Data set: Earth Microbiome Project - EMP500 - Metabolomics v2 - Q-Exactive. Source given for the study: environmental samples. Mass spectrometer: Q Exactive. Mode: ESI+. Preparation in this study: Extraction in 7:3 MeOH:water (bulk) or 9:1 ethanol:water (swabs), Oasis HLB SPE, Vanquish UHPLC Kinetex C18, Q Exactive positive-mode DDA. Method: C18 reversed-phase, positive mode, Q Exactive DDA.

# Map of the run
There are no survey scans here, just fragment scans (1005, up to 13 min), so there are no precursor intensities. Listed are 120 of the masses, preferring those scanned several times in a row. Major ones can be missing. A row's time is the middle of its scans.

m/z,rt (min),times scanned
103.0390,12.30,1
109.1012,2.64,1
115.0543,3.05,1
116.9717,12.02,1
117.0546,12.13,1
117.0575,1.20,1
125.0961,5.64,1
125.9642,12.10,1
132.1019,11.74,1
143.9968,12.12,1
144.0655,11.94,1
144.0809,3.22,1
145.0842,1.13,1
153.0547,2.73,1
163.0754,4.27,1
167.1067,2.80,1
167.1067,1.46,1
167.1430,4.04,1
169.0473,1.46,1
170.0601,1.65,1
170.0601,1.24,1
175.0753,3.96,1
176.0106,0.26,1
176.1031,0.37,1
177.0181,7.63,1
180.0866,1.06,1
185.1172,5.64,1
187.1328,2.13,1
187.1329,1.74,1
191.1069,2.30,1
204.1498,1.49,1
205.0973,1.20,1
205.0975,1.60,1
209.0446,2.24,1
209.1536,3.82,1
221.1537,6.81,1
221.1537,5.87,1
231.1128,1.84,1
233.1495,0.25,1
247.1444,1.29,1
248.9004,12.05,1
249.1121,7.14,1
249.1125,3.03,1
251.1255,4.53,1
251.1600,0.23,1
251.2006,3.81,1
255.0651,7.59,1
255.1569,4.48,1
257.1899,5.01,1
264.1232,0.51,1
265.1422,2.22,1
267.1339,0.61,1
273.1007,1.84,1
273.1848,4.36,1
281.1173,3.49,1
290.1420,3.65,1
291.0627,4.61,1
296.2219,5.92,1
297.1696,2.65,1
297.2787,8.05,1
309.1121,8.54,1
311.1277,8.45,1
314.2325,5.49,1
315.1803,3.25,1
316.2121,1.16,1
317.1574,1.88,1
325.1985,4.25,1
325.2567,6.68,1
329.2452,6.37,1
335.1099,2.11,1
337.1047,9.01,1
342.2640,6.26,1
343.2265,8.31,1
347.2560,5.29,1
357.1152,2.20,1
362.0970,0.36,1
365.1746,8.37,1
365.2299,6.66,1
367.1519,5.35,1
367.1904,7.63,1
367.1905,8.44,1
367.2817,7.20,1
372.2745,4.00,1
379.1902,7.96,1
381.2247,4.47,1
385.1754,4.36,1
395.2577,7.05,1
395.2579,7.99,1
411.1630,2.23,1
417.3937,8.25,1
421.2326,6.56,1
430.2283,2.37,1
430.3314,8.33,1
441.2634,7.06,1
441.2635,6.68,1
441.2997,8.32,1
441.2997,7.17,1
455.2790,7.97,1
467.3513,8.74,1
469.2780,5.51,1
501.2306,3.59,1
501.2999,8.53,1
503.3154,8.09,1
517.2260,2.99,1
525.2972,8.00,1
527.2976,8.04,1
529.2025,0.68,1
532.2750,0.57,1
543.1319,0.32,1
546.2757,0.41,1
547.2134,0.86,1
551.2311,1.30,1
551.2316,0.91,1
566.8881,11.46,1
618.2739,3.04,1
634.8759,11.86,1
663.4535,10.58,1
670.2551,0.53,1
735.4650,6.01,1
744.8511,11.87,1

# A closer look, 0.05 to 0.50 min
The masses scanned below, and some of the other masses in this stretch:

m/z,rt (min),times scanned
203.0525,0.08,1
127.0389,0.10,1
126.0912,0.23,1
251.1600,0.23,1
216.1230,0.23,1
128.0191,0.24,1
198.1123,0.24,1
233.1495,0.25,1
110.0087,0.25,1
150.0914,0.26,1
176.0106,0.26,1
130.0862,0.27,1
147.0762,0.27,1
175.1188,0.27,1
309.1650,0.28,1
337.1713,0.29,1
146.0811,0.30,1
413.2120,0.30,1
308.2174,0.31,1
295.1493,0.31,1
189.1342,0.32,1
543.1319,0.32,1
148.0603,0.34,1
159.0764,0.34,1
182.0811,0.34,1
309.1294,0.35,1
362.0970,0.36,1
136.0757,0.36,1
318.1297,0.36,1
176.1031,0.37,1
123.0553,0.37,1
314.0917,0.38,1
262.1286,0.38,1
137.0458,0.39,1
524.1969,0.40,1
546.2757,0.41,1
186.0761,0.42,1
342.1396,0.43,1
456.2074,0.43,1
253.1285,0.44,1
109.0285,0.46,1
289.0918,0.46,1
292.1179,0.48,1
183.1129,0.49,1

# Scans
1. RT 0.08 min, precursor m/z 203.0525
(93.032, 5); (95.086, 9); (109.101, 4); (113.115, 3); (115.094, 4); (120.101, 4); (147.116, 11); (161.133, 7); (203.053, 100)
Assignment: Best ion formula, uncertain: C6H12NaO6+. A better scan would help confirm this.

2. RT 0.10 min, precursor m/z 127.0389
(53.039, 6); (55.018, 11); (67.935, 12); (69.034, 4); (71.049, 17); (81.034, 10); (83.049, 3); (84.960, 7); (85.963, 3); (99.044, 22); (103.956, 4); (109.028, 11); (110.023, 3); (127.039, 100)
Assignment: The ion is C6H7O3+. Likely class: Pyrans.
Peak assignments:
  127.039 precursor
  109.028 C6H5O2+ (loss of H2O)
  99.044 C5H7O2+ (loss of CO)
  83.049 C5H7O+ (loss of CO2)
  81.034 C5H5O+ (loss of CH2O2)
  71.049 C4H7O+ (loss of C2O2)
  69.034 C4H5O+ (loss of C2H2O2)
  55.018 C3H3O+ (loss of C3H4O2)
  53.039 C4H5+ (loss of C2H2O3)

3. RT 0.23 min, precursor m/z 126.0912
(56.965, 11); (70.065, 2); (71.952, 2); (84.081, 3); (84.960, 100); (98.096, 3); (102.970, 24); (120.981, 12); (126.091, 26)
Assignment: The ion is C7H12NO+. A better scan would help confirm this. Much of the strong signal is not assigned to this ion.

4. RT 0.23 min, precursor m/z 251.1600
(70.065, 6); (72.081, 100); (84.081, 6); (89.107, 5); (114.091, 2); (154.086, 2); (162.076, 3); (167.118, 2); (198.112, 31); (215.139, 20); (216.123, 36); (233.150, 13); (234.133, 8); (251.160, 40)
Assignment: Likely formula C10H22N2O5 ([M+H]+, ion C10H23N2O5+). Likely class: Organooxygen compounds.
Peak assignments:
  251.160 precursor
  234.133 C10H20NO5+ (loss of NH3)
  233.150 C10H21N2O4+ (loss of H2O)
  216.123 C10H18NO4+ (loss of H2O + NH3)
  215.139 C10H19N2O3+ (loss of 2 H2O)
  198.112 C10H16NO3+ (loss of 2 H2O + NH3)
  89.107 C4H13N2+ (loss of C6H10O5)
  84.081 C5H10N+ (loss of C5H13NO5)
  72.081 C4H10N+ (loss of C6H13NO5)
  70.065 C4H8N+ (loss of C6H15NO5)
Candidates for C10H22N2O5 [M+H]+, with the chance of each:
  0.05 NCCCCNCC(=O)C(O)C(O)C(O)CO (in silico)
  0.04 NCCCCNC1C(O)OC(CO)C(O)C1O (in silico)
  0.04 NCCCCNCC1(O)OC(CO)C(O)C1O (in silico)
  0.03 NCCCCNC(C=O)C(O)C(O)C(O)CO (in silico)
  0.84 something else

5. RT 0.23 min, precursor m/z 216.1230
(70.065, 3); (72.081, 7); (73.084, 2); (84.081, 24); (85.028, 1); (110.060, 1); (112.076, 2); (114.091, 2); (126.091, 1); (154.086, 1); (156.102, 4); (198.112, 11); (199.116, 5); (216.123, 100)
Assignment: The ion is C10H18NO4+.
Peak assignments:
  216.123 precursor
  198.112 C10H16NO3+ (loss of H2O)
  156.102 C8H14NO2+ (loss of C2H4O2)
  126.091 C7H12NO+ (loss of C3H6O3)
  114.091 C6H12NO+ (loss of C4H6O3)
  112.076 C6H10NO+ (loss of C4H8O3)
  84.081 C5H10N+ (loss of C5H8O4)
  72.081 C4H10N+ (loss of C6H8O4)
  70.065 C4H8N+ (loss of C6H10O4)

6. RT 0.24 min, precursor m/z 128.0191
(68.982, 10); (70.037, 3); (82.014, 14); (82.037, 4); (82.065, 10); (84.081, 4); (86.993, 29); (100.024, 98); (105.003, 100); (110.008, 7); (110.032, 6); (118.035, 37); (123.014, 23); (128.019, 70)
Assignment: Likely magnesium adduct ion: MgC3H6NO3+.

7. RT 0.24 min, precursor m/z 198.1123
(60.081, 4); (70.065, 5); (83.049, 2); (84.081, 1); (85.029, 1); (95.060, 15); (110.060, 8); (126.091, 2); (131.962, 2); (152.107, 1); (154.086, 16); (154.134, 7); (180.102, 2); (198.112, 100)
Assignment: The ion is C10H16NO3+. May be an in-source fragment.
Peak assignments:
  198.112 precursor
  180.102 C10H14NO2+ (loss of H2O)
  154.086 C8H12NO2+ (loss of C2H4O)
  152.107 C9H14NO+ (loss of CH2O2)
  126.091 C7H12NO+ (loss of C3H4O2)
  110.060 C6H8NO+ (loss of C4H8O2)
  85.029 C4H5O2+ (loss of C6H11NO)
  84.081 C5H10N+ (loss of C5H6O3)
  83.049 C5H7O+ (loss of C5H9NO2)
  70.065 C4H8N+ (loss of C6H8O3)
  60.081 C3H10N+ (loss of C7H6O3)

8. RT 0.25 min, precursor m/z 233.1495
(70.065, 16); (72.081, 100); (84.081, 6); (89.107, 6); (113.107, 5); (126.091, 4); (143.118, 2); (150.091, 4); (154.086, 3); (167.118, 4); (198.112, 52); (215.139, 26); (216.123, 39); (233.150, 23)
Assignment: Comes out with scan 4, and the two masses fit one molecule, C10H22N2O5, as [M+H]+ there and [M+H-H2O]+ here. That would make the ion C10H21N2O4+.
Peak assignments:
  233.150 precursor
  216.123 C10H18NO4+ (loss of NH3)
  215.139 C10H19N2O3+ (loss of H2O)
  198.112 C10H16NO3+ (loss of H2O + NH3)
  113.107 C6H13N2+ (loss of C4H8O4)
  89.107 C4H13N2+ (loss of C6H8O4)
  84.081 C5H10N+ (loss of C5H11NO4)
  72.081 C4H10N+ (loss of C6H11NO4)
  70.065 C4H8N+ (loss of C6H13NO4)
Candidates for C10H22N2O5 [M+H-H2O]+, with the chance of each:
  0.09 NCCCCNC1C(O)OC(CO)C(O)C1O (in silico)
  0.04 NCCCCNCC(=O)C(O)C(O)C(O)CO (in silico)
  0.87 something else

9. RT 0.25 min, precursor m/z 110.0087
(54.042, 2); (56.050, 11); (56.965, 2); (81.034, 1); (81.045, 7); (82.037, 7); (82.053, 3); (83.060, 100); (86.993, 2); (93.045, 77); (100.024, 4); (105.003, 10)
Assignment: Likely magnesium adduct ion: MgC3H4NO2+. A better scan would help confirm this.

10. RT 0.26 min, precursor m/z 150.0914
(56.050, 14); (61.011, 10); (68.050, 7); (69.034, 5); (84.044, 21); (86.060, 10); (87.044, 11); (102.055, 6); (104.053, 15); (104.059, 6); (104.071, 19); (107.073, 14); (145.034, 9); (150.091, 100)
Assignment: Likely formula C9H11NO ([M+H]+, ion C9H12NO+).

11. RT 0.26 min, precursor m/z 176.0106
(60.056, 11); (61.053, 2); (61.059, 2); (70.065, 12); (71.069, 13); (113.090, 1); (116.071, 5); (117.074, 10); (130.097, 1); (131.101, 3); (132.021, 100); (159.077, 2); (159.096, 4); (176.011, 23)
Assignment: Best ion formula, uncertain: C7H7KNO2+. Another ion of the same compound would help confirm this.
Peak assignments:
  176.011 precursor
  132.021 C6H7KN+ (loss of CO2)

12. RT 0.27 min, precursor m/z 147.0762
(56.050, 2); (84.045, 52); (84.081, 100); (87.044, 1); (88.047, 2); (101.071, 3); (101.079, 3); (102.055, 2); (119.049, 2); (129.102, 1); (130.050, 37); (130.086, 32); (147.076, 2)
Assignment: The ion is C5H11N2O3+.

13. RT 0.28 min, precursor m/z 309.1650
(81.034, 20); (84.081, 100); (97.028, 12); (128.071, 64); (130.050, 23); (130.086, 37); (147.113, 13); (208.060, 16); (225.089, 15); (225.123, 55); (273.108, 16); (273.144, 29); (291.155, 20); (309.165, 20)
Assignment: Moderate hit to fructosyl-lysine, NC(CCCCNCC(=O)C(O)C(O)C(O)CO)C(=O)O; C12H24N2O7 as [M+H]+. The formula is firmer than the structure.
Peak assignments:
  309.165 precursor
  291.155 C12H23N2O6+ (loss of H2O)
  273.144 C12H21N2O5+ (loss of 2 H2O)
  225.123 C11H17N2O3+
  147.113 C6H15N2O2+ (loss of C6H10O5)
  130.086 C6H12NO2+ (loss of C6H13NO5)
  128.071 C6H10NO2+ (loss of C6H15NO5)
  97.028 C5H5O2+
  84.081 C5H10N+
  81.034 C5H5O+

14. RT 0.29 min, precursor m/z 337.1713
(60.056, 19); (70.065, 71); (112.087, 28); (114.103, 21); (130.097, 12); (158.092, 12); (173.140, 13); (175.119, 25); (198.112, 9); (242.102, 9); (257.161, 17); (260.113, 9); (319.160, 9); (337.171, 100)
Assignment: Likely formula C12H24N4O7 ([M+H]+, ion C12H25N4O7+).
Peak assignments:
  337.171 precursor
  260.113 C11H18NO6+ (loss of CH7N3O)
  257.161 C11H21N4O3+ (loss of CH4O4)
  242.102 C11H16NO5+
  198.112 C10H16NO3+ (loss of C2H9N3O4)
  175.119 C6H15N4O2+ (loss of C6H10O5)
  173.140 C7H17N4O+ (loss of C5H8O6)
  158.092 C6H12N3O2+ (loss of C6H13NO5)
  130.097 C5H12N3O+
  114.103 C5H12N3+
  112.087 C5H10N3+
  70.065 C4H8N+
Candidates for C12H24N4O7 [M+H]+, with the chance of each:
  0.22 N2-Fructopyranosylarginine, N=C(N)NCCCC(NCC1(O)OCC(O)C(O)C1O)C(=O)O
  0.09 NC(N)=NCCCC(NCC(=O)C(O)C(O)C(O)CO)C(=O)O
  0.05 NC(N)=NCCCC(NC1C(O)OC(CO)C(O)C1O)C(=O)O
  0.64 something else

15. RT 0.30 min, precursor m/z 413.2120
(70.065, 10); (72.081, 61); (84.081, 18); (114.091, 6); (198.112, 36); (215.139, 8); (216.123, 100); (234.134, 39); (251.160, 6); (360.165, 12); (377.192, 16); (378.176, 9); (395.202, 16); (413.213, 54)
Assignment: Likely formula C16H32N2O10 ([M+H]+, ion C16H33N2O10+).
Peak assignments:
  413.213 precursor
  395.202 C16H31N2O9+ (loss of H2O)
  378.176 C16H28NO9+ (loss of H2O + NH3)
  377.192 C16H29N2O8+ (loss of 2 H2O)
  360.165 C16H26NO8+ (loss of 2 H2O + NH3)
  251.160 C10H23N2O5+ (loss of C6H10O5)
  234.134 C10H20NO5+ (loss of C6H13NO5)
  216.123 C10H18NO4+ (loss of C6H15NO6)
  215.139 C10H19N2O3+ (loss of C6H14O7)
  198.112 C10H16NO3+
  114.091 C6H12NO+
  84.081 C5H10N+
  72.081 C4H10N+
  70.065 C4H8N+

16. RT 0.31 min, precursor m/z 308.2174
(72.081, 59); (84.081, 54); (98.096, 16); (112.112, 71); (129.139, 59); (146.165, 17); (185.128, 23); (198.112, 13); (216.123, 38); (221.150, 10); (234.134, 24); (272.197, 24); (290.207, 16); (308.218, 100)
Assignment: Likely formula C13H29N3O5 ([M+H]+, ion C13H30N3O5+). Likely class: Organooxygen compounds.
Peak assignments:
  308.218 precursor
  290.207 C13H28N3O4+ (loss of H2O)
  272.197 C13H26N3O3+ (loss of 2 H2O)
  234.134 C10H20NO5+ (loss of C3H10N2)
  221.150 C9H21N2O4+ (loss of C4H9NO)
  216.123 C10H18NO4+
  198.112 C10H16NO3+
  146.165 C7H20N3+ (loss of C6H10O5)
  129.139 C7H17N2+ (loss of C6H13NO5)
  112.112 C7H14N+ (loss of C6H16N2O5)
  98.096 C6H12N+
  84.081 C5H10N+
  72.081 C4H10N+

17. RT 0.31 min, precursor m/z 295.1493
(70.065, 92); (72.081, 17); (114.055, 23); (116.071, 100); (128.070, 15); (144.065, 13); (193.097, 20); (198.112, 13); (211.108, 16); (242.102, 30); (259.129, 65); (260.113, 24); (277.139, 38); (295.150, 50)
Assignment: Likely formula C11H22N2O7 ([M+H]+, ion C11H23N2O7+).
Peak assignments:
  295.150 precursor
  277.139 C11H21N2O6+ (loss of H2O)
  260.113 C11H18NO6+ (loss of H2O + NH3)
  259.129 C11H19N2O5+ (loss of 2 H2O)
  242.102 C11H16NO5+ (loss of 2 H2O + NH3)
  211.108 C10H15N2O3+
  198.112 C10H16NO3+
  193.097 C10H13N2O2+
  144.065 C6H10NO3+ (loss of C5H13NO4)
  128.070 C6H10NO2+ (loss of C5H13NO5)
  116.071 C5H10NO2+ (loss of C6H13NO5)
  114.055 C5H8NO2+ (loss of C6H15NO5)
  72.081 C4H10N+
  70.065 C4H8N+
Candidates for C11H22N2O7 [M+H]+, with the chance of each:
  0.15 NCCCC(NCC(=O)C(O)C(O)C(O)CO)C(=O)O
  0.12 NC(CCCNCC(=O)C(O)C(O)C(O)CO)C(=O)O (in silico)
  0.04 NC(CCCNCC1(O)OCC(O)C(O)C1O)C(=O)O
  0.69 something else

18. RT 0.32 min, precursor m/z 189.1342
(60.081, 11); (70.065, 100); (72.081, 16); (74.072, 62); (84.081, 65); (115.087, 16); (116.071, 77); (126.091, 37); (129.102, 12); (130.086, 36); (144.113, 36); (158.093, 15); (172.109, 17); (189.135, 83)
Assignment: [M+H]+ of C7H16N4O2. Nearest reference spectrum Targinine, CN=C(N)NCCCC(N)C(=O)O; the fit is partial, so an isomer is as likely. Belongs to Organic acids and derivatives > Carboxylic acids and derivatives.
Peak assignments:
  189.135 precursor
  172.109 C7H14N3O2+ (loss of NH3)
  158.093 C6H12N3O2+ (loss of CH5N)
  144.113 C6H14N3O+ (loss of CH3NO)
  116.071 C5H10NO2+ (loss of C2H7N3)
  115.087 C5H11N2O+ (loss of C2H6N2O)
  72.081 C4H10N+ (loss of C3H7N3O2)
  70.065 C4H8N+ (loss of C3H9N3O2)

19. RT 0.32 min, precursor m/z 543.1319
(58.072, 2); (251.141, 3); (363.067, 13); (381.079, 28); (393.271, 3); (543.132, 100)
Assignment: Likely formula C21H28O15 ([M+Na]+, ion C21H28NaO15+).
Peak assignments:
  543.132 precursor
  381.079 C15H18NaO10+ (loss of C6H10O5)
  251.141 C16H20NaO+

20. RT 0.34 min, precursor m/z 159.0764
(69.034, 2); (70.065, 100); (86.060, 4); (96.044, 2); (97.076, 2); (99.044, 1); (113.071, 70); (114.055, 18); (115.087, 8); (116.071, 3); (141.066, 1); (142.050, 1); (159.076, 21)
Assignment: The ion is C6H11N2O3+. Likely class: Carboxylic acids and derivatives.
Peak assignments:
  159.076 precursor
  115.087 C5H11N2O+ (loss of CO2)
  114.055 C5H8NO2+ (loss of CH3NO)
  113.071 C5H9N2O+ (loss of CH2O2)
  70.065 C4H8N+ (loss of C2H3NO3)

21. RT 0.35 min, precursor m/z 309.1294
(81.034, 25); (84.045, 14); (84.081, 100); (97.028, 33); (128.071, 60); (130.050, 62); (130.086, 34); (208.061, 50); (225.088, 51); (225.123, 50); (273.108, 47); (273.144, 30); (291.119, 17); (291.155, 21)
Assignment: Likely formula C11H20N2O8 ([M+H]+, ion C11H21N2O8+). Likely class: Carboxylic acids and derivatives.
Peak assignments:
  291.119 C11H19N2O7+ (loss of H2O)
  273.108 C11H17N2O6+ (loss of 2 H2O)
  225.088 C10H13N2O4+
  208.061 C10H10NO4+
  130.086 C6H12NO2+ (loss of C5H9NO6)
  130.050 C5H8NO3+ (loss of C6H13NO5)
  128.071 C6H10NO2+ (loss of C5H11NO6)
  97.028 C5H5O2+
  84.081 C5H10N+
  84.045 C4H6NO+
  81.034 C5H5O+
Candidates for C11H20N2O8 [M+H]+, with the chance of each:
  0.48 NC(=O)CCC(NCC(=O)C(O)C(O)C(O)CO)C(=O)O
  0.52 something else

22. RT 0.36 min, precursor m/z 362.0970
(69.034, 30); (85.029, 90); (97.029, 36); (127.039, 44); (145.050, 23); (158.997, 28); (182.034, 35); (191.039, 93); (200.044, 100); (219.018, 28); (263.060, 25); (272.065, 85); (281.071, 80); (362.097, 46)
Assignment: Precursor loses C6H10O5 to 200.044, C6H12O6 to 182.034. Fragments with one fitting formula: 145.050 C6H9O4+, 127.039 C6H7O3+, 97.029 C5H5O2+, 85.029 C4H5O2+, 69.034 C4H5O+. No formula scored well. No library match.

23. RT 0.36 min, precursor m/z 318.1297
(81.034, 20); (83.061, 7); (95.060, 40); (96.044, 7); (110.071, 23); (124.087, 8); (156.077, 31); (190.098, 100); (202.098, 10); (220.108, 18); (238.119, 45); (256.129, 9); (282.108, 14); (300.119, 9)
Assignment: Likely formula C12H19N3O7 ([M+H]+, ion C12H20N3O7+). Likely class: Carboxylic acids and derivatives.
Peak assignments:
  300.119 C12H18N3O6+ (loss of H2O)
  282.108 C12H16N3O5+ (loss of 2 H2O)
  256.129 C11H18N3O4+ (loss of CH2O3)
  238.119 C11H16N3O3+ (loss of CH4O4)
  220.108 C11H14N3O2+
  202.098 C11H12N3O+
  190.098 C10H12N3O+
  156.077 C6H10N3O2+ (loss of C6H10O5)
  124.087 C6H10N3+ (loss of C6H10O7)
  110.071 C5H8N3+
  96.044 C5H6NO+
  95.060 C5H7N2+
  83.061 C4H7N2+
  81.034 C5H5O+
Candidates for C12H19N3O7 [M+H]+, with the chance of each:
  0.20 <small>D</small>-Fructose-<small>L</small>-histidine, O=C(O)C(Cc1cnc[nH]1)NCC(=O)C(O)C(O)C(O)CO
  0.12 N-(1-Deoxy-1-fructosyl)histidine, O=C(O)C(Cc1c[nH]cn1)NCC1(O)OC(CO)C(O)C1O
  0.05 O=C(O)C(Cc1cnc[nH]1)NCC1(O)OCC(O)C(O)C1O
  0.63 something else

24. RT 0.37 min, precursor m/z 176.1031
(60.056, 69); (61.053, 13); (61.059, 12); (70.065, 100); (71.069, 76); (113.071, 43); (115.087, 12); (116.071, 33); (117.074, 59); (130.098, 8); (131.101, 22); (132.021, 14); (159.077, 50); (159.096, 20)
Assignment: Best structure, with high confidence: Citrulline, NC(=O)NCCCC(N)C(=O)O (C6H13N3O3, [M+H]+). Likely class: Carboxylic acids and derivatives.
Peak assignments:
  159.077 C6H11N2O3+ (loss of NH3)
  130.098 C5H12N3O+ (loss of CH2O2)
  116.071 C5H10NO2+ from *CCCC(N)C(=O)O
  115.087 C5H11N2O+ (loss of CH3NO2)
  113.071 C5H9N2O+ (loss of CH5NO2)
  70.065 C4H8N+ (loss of C2H6N2O3)
Candidates for C6H13N3O3 [M+H]+, with the chance of each:
  0.91 Citrulline, NC(=O)NCCCC(N)C(=O)O
  0.09 something else

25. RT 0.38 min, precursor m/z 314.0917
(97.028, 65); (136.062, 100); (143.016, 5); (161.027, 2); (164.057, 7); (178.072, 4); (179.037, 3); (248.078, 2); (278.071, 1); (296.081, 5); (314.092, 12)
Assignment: [M+H]+ of 5'-Deoxy-5'-(methylsulfinyl)adenosine (C11H15N5O4S); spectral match. CS(=O)CC1OC(n2cnc3c(N)ncnc32)C(O)C1O.
Peak assignments:
  314.092 precursor
  178.072 C7H8N5O+ (loss of C4H8O3S)
  164.057 C6H6N5O+ (loss of C5H10O3S)
  143.016 C6H7O2S+ (loss of C5H9N5O2)
  136.062 C5H6N5+ protonated adenine
  97.028 C5H5O2+

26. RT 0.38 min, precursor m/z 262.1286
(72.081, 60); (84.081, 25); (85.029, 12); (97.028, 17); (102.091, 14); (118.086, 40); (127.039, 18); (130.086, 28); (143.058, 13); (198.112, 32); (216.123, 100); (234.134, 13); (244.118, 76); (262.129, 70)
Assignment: The ion is C11H20NO6+. Likely class: Carboxylic acids and derivatives.
Peak assignments:
  262.129 precursor
  244.118 C11H18NO5+ (loss of H2O)
  234.134 C10H20NO5+ (loss of CO)
  216.123 C10H18NO4+ (loss of CH2O2)
  198.112 C10H16NO3+ (loss of CH2O2 + H2O)
  130.086 C6H12NO2+ (loss of C5H8O4)
  127.039 C6H7O3+ (loss of C5H13NO3)
  118.086 C5H12NO2+ (loss of C6H8O4)
  102.091 C5H12NO+ (loss of C6H8O5)
  97.028 C5H5O2+ (loss of C6H15NO4)
  85.029 C4H5O2+ (loss of C7H15NO4)
  84.081 C5H10N+ (loss of C6H10O6)
  72.081 C4H10N+ (loss of C7H10O6)
Candidates for C11H21NO7 [M+H-H2O]+, with the chance of each:
  0.16 N-(1-Deoxy-1-fructosyl)valine, CC(C)C(NCC1(O)OC(CO)C(O)C1O)C(=O)O
  0.10 CC(C)C(NCC(=O)C(O)C(O)C(O)CO)C(=O)O
  0.04 N-(1-deoxy-fructopyranos-1-yl)-valine betaine, CC(C)C(NCC1(O)OCC(O)C(O)C1O)C(=O)O
  0.70 something else

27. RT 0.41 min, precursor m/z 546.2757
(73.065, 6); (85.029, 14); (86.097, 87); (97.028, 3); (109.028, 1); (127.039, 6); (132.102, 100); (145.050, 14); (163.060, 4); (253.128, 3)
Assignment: Ranked ion formulas (unconfirmed): C22H44NO14+, score 0.80. Under C22H44NO14+: fragments: 163.060 C6H11O5+, 145.050 C6H9O4+, 127.039 C6H7O3+, 85.029 C4H5O2+, 73.065 C4H9O+. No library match.

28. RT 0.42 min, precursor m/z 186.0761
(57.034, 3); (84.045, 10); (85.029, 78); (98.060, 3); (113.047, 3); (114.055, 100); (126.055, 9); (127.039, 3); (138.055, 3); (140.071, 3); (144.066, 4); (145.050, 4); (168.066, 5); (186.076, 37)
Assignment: The ion is C8H12NO4+.
Peak assignments:
  186.076 precursor
  168.066 C8H10NO3+ (loss of H2O)
  144.066 C6H10NO3+ (loss of C2H2O)
  126.055 C6H8NO2+ (loss of C2H4O2)
  114.055 C5H8NO2+ (loss of C3H4O2)
  85.029 C4H5O2+ (loss of C4H7NO2)
  84.045 C4H6NO+ (loss of C4H6O3)

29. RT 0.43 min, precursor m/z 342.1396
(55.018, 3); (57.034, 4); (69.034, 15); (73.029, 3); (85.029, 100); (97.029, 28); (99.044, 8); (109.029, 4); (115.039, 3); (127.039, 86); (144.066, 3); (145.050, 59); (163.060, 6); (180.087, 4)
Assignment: Likely formula C12H20O10 ([M+NH4]+, ion C12H24NO10+).
Peak assignments:
  163.060 C6H11O5+ (loss of C6H13NO5)
  145.050 C6H9O4+ (loss of C6H15NO6)
  127.039 C6H7O3+
  109.029 C6H5O2+
  99.044 C5H7O2+
  97.029 C5H5O2+
  85.029 C4H5O2+
  69.034 C4H5O+
  57.034 C3H5O+
Candidates for C12H20O10 [M+NH4]+, with the chance of each:
  0.11 bis-fructose 2',1:2,1'-dianhydride, OCC1OC2(COC3(CO2)OC(CO)C(O)C3O)C(O)C1O
  0.10 OCC1OC(O)C(O)C(O)C1OC1OC2COC(C2O)C1O
  0.10 OCC1OC2OCC3(OCC(O)C(O)C3O)OC2C(O)C1O
  0.10 OCC1OC2OC3C(OC(CO)C(O)C3O)OC2C(O)C1O
  0.09 OCC1OC2OCC3(OC(CO)C(O)C3O)OC2C(O)C1O
  0.50 something else

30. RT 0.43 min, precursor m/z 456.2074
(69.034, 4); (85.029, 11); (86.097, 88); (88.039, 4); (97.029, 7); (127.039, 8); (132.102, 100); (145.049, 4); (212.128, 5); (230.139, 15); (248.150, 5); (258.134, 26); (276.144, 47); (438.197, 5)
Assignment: The ion is C18H34NO12+.
Peak assignments:
  438.197 C18H32NO11+ (loss of H2O)
  276.144 C12H22NO6+ (loss of C6H12O6)
  258.134 C12H20NO5+ (loss of C6H14O7)
  230.139 C11H20NO4+
  212.128 C11H18NO3+
  145.049 C6H9O4+
  132.102 C6H14NO2+
  127.039 C6H7O3+
  97.029 C5H5O2+
  88.039 C3H6NO2+
  86.097 C5H12N+
  85.029 C4H5O2+

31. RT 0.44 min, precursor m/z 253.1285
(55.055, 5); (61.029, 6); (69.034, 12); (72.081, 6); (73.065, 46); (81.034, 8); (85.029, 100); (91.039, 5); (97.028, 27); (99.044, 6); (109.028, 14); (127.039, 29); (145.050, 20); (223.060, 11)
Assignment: Likely formula C10H20O7 ([M+H]+, ion C10H21O7+).
Peak assignments:
  127.039 C6H7O3+
  109.028 C6H5O2+
  99.044 C5H7O2+
  97.028 C5H5O2+
  91.039 C3H7O3+ (loss of C7H14O4)
  85.029 C4H5O2+
  81.034 C5H5O+
  73.065 C4H9O+ (loss of C6H12O6)
  69.034 C4H5O+
  61.029 C2H5O2+ (loss of C8H16O5)
  55.055 C4H7+ (loss of C6H14O7)

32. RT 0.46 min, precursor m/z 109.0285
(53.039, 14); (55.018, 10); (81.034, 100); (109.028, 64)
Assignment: The ion is C6H5O2+.
Peak assignments:
  109.028 precursor
  81.034 C5H5O+ (loss of CO)
  55.018 C3H3O+ (loss of C3H2O)
  53.039 C4H5+ (loss of C2O2)
Candidates, with the chance of each:
  0.27 1,4-benzoquinone, O=C1C=CC(=O)C=C1 as [M+H]+
  0.10 5-Hydroxymethyl-2-furancarboxaldehyde, O=Cc1ccc(CO)o1 as [M+H-H2O]+
  0.06 1,2-Benzoquinone, O=C1C=CC=CC1=O as [M+H]+
  0.57 something else

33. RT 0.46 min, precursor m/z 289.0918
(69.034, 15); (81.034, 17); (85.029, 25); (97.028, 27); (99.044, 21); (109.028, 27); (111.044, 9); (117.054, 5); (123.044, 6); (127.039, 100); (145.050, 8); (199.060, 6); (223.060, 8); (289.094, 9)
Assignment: Elutes with scan 29, and the two masses fit one molecule, C12H20O10, as [M+NH4]+ there and [M+H-2H2O]+ here. So this ion is probably C12H17O8+.
Peak assignments:
  289.094 precursor
  223.060 C11H11O5+
  199.060 C9H11O5+ (loss of C3H6O3)
  145.050 C6H9O4+ (loss of C6H8O4)
  127.039 C6H7O3+ (loss of C6H10O5)
  123.044 C7H7O2+ (loss of C5H10O6)
  117.054 C5H9O3+ (loss of C7H8O5)
  111.044 C6H7O2+ (loss of C6H10O6)
  109.028 C6H5O2+ (loss of C6H12O6)
  99.044 C5H7O2+ (loss of C7H10O6)
  97.028 C5H5O2+ (loss of C7H12O6)
  85.029 C4H5O2+
  81.034 C5H5O+
  69.034 C4H5O+

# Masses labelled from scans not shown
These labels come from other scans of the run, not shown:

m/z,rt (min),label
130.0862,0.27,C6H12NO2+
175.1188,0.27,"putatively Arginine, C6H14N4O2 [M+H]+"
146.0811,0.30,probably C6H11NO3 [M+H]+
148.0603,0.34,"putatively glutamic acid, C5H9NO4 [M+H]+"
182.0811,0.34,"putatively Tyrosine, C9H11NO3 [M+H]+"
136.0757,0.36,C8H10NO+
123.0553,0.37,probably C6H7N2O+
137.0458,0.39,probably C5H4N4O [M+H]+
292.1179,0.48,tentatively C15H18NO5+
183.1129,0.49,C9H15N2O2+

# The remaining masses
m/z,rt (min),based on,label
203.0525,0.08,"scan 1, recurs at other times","tentatively C6H12NaO6+ (perhaps background, or a peak's tail)"
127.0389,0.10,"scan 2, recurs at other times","C6H7O3+ (perhaps background, or a peak's tail)"
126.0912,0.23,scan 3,probably C7H12NO+ (the spectrum may be mixed)
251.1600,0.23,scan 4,probably C10H22N2O5 [M+H]+
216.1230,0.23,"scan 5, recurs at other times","C10H18NO4+ (perhaps background, or a peak's tail)"
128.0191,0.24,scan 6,probably a magnesium adduct ion
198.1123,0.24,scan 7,probably C10H16NO3+
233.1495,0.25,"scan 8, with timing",probably [M+H-H2O]+ of the molecule that gives 251.1600 (C10H22N2O5)
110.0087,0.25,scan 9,probably a magnesium adduct ion
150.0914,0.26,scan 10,probably C9H11NO [M+H]+
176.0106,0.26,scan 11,tentatively C7H7KNO2+
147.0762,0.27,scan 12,probably C5H11N2O3+
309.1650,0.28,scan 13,"tentatively fructosyl-lysine or an isomer, C12H24N2O7 [M+H]+"
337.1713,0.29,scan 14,probably C12H24N4O7 [M+H]+
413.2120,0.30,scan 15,probably C16H32N2O10 [M+H]+
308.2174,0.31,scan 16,probably C13H29N3O5 [M+H]+
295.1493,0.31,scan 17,probably C11H22N2O7 [M+H]+
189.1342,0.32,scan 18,"tentatively Targinine or an isomer, C7H16N4O2 [M+H]+"
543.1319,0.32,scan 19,probably C21H28O15 [M+Na]+
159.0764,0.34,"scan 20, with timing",probably [M+H-NH3]+ of the molecule that gives 176.1031 (Citrulline)
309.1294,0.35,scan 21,probably C11H20N2O8 [M+H]+
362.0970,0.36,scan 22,unlabelled
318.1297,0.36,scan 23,probably C12H19N3O7 [M+H]+
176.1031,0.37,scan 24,"Citrulline, C6H13N3O3 [M+H]+"
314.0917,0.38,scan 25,"putatively 5'-Deoxy-5'-(methylsulfinyl)adenosine, C11H15N5O4S [M+H]+"
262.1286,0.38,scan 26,C11H20NO6+
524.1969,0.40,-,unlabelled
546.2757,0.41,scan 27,unlabelled
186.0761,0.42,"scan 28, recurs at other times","C8H12NO4+ (perhaps background, or a peak's tail)"
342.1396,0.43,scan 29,probably C12H20O10 [M+NH4]+
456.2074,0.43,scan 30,C18H34NO12+
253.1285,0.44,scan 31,probably C10H20O7 [M+H]+
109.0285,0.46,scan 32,C6H5O2+
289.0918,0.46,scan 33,C12H17O8+

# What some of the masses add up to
- At 0.23 min, 2 masses probably come from one molecule, C10H22N2O5: 251.1600 [M+H]+ and 233.1495 [M+H-H2O]+.
- At 0.37 min, 2 masses probably come from one molecule, Citrulline (C6H13N3O3): 176.1031 [M+H]+ and 159.0764 [M+H-NH3]+.